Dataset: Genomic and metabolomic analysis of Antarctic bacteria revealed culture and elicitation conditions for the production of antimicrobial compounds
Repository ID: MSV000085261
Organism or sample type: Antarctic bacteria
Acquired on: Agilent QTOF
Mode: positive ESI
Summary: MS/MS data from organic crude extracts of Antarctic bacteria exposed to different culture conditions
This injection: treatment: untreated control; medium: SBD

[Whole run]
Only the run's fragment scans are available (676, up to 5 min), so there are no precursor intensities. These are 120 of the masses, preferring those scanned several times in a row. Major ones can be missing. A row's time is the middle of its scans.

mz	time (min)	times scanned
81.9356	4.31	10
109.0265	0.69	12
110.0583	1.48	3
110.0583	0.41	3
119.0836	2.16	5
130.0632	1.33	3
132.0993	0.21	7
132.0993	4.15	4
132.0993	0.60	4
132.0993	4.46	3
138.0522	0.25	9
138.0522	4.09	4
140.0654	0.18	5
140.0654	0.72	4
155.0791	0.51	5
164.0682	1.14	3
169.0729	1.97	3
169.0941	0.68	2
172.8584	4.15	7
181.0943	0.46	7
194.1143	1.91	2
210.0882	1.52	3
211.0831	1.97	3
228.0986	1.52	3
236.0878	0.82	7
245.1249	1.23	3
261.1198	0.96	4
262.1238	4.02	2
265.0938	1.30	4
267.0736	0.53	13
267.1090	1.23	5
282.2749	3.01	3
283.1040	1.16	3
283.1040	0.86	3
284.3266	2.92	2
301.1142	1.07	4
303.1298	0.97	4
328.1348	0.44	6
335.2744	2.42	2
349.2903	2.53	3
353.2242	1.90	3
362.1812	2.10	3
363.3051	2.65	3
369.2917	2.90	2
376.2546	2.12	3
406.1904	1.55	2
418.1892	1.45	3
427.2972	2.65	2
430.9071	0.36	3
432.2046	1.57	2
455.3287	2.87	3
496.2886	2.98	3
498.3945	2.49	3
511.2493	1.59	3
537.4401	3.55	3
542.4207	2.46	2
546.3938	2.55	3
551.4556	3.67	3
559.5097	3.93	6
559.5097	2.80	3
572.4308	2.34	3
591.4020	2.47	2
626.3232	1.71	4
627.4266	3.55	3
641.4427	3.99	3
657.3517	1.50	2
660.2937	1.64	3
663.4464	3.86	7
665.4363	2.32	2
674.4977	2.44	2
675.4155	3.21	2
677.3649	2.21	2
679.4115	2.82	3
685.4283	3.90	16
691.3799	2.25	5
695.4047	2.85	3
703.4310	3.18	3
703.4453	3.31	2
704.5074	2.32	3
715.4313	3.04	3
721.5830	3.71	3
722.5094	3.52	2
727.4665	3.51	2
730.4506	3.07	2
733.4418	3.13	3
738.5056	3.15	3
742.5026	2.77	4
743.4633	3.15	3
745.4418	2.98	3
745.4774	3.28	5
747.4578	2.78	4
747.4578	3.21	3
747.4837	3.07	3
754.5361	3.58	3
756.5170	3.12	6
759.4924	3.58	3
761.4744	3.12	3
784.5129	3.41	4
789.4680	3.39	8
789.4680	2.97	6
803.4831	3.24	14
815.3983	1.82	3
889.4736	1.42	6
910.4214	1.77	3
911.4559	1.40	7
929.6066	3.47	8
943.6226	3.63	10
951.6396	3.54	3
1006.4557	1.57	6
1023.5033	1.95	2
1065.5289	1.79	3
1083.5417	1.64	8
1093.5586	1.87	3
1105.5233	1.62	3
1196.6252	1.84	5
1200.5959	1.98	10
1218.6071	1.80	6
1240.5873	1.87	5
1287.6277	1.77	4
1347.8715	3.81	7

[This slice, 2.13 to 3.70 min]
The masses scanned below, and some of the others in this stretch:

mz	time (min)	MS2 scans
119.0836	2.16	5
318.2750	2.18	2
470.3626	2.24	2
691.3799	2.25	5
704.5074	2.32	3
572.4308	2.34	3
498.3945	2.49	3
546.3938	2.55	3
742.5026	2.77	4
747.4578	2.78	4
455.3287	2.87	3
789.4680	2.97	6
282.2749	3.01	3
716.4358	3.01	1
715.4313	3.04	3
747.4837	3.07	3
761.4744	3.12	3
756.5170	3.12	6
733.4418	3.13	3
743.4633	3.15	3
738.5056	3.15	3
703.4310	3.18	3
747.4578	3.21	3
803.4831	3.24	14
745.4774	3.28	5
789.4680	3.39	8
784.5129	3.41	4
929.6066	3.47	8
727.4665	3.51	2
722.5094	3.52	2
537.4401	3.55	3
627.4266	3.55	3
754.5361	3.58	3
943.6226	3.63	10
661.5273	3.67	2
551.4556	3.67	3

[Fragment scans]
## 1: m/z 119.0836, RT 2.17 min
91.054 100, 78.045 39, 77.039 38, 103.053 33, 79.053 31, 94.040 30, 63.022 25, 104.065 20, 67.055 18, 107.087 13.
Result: Losses from the precursor: C4H8 to 63.022. Small ions: 91.054 C7H7+, 67.055 C5H7+. No formula scored well. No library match.

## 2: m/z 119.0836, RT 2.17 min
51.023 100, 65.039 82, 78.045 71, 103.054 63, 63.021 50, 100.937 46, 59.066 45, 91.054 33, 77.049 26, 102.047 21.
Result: Losses from the precursor: C2H4 to 91.054, C4H8 to 63.021. No formula scored well. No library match.

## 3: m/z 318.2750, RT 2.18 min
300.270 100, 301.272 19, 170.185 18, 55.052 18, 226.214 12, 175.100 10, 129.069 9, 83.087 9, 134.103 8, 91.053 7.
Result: Ion formula probably C21H36NO+. This scan alone may not settle the call.
Annotated peaks: 91.053 C7H7+ | 129.069 C10H9+ | 226.214 C14H28NO+ (C7H8 lost) | 300.270 C21H34N+ (H2O lost)

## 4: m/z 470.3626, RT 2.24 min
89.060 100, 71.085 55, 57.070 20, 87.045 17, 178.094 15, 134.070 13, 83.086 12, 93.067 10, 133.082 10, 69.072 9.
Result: [M+NH4]+ of C23H48O8; best candidate, uncertain: CCCCCCCCCOCCOCCOCCOCCOCCOCCOCCO. This scan alone may not settle the call.
Ranked candidates for C23H48O8 [M+NH4]+: 0.54 CCCCCCCCCOCCOCCOCCOCCOCCOCCOCCO | 0.46 something else
Annotated peaks: 57.070 C4H9+ | 71.085 C5H11+ | 83.086 C6H11+ | 89.060 C4H9O2+

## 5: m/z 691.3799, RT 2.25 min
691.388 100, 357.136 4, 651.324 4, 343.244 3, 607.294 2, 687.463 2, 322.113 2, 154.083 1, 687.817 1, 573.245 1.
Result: Ion formula probably C32H60NaO14+.
Annotated peaks: 357.136 C13H25O11+ | 607.294 C26H48NaO14+ (C6H12 lost) | 691.388 C32H60NaO14+ (precursor)

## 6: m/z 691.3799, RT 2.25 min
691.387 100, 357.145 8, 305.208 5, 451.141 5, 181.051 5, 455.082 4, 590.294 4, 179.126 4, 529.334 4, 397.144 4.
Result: Ion formula probably C32H60NaO14+.
Annotated peaks: 179.126 C8H19O4+ | 451.141 C16H28NaO13+ | 691.387 C32H60NaO14+ (precursor)

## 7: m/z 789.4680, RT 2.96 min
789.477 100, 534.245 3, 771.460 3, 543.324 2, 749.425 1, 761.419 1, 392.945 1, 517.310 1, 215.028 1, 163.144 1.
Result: Losses from the precursor: H2O to 771.460. No formula scored well. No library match.

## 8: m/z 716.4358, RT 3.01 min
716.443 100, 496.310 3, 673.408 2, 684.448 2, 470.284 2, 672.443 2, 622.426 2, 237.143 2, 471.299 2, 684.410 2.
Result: Losses from the precursor: CH4O to 684.410, CO2 to 672.443. No formula scored well. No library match.

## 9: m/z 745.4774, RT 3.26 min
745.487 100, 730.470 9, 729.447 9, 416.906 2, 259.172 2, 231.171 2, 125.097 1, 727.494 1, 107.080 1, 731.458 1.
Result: Small ions: 125.097 C8H13O+, 107.080 C3H11N2O2+. No formula scored well. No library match.

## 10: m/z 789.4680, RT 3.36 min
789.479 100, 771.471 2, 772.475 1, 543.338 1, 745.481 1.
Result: Likely formula C42H70O12 ([M+Na]+, ion C42H70NaO12+). This scan alone may not settle the call.
Ranked candidates for C42H70O12 [M+Na]+: 0.10 COC1CC(CC2CCC(C)C(C(C)C(=O)O)O2)OC2(OC(C)(C3CCC(C)(C4OC(C5OC(O)(COC(C)=O)C(C)CC5C)CC4C)O3)CC2C)C1C | 0.04 COC1CC(C)OC(CCC(C)C(O)C(C)C2OC(=O)C=CC(C)=CC(O)C(OC)CC3C=CCC(CC(OC)C4(CO4)C(OC)CC(OC)C2C)O3)C1 | 0.03 COC1CC(CC(O)CCC(C)C=C(C)C(=O)O)OC2(OC(C)(C3CCC(C)(C4OC(C5OC(O)(COC(C)=O)C(C)CC5C)CC4C)O3)CC2C)C1C (in silico) | 0.83 something else
Annotated peaks: 543.338 C25H51O12+ | 745.481 C41H70NaO10+ (CO2 lost) | 771.471 C42H68NaO11+ (H2O lost) | 789.479 C42H70NaO12+ (precursor)

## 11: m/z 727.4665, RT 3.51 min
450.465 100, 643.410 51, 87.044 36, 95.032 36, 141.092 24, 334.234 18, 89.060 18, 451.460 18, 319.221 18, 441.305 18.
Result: Small ions: 89.060 C4H9O2+, 87.044 C4H7O2+. No formula scored well. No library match.

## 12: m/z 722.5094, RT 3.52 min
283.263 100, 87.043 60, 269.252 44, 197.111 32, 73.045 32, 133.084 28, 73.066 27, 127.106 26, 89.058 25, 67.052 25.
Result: Small ions: 89.058 C4H9O2+, 87.043 C4H7O2+, 73.066 C4H9O+. No formula scored well. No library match.

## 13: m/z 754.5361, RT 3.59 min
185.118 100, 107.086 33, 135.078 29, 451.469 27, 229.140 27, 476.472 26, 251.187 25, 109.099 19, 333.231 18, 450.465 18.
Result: Small ions: 107.086 C8H11+. No formula scored well. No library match.

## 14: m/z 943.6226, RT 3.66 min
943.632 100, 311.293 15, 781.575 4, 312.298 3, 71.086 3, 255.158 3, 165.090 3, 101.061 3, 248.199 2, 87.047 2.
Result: Losses from the precursor: C6H10O5 to 781.575. Small ions: 71.086 C5H11+. No formula scored well. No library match.

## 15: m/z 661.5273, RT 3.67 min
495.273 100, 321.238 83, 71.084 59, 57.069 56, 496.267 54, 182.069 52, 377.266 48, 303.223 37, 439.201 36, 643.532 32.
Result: Small ions: 71.084 C5H11+, 57.069 C4H9+. No formula scored well. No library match.

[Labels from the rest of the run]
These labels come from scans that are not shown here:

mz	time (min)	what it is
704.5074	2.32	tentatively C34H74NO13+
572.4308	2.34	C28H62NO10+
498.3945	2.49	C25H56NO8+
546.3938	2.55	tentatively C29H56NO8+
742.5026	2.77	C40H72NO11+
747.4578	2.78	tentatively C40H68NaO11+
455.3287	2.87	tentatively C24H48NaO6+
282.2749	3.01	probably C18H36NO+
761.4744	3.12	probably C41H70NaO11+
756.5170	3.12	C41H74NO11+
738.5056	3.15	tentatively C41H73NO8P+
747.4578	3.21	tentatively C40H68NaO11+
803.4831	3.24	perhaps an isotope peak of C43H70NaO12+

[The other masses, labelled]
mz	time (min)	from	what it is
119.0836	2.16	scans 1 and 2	unlabelled
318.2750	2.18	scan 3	tentatively C21H36NO+
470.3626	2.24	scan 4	tentatively CCCCCCCCCOCCOCCOCCOCCOCCOCCOCCO, C23H48O8 [M+NH4]+, usually a lab contaminant
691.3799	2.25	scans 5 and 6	tentatively C32H60NaO14+
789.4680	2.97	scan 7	unlabelled
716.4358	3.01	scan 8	unlabelled
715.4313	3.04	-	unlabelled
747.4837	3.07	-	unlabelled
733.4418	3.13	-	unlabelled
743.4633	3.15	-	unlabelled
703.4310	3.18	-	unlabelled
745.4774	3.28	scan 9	unlabelled
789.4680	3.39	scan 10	probably C42H70O12 [M+Na]+
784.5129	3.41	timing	probably [M+NH4]+ of the molecule that gives 789.4680 (C42H70O12)
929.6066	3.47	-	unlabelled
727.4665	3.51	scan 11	unlabelled
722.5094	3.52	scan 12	unlabelled
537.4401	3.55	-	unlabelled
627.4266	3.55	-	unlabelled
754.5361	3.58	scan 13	unlabelled
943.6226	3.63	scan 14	unlabelled
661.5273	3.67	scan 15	unlabelled
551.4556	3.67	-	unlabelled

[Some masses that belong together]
- At 3.39 min, 2 masses probably come from one molecule, C42H70O12: 789.4680 [M+Na]+ and 784.5129 [M+NH4]+.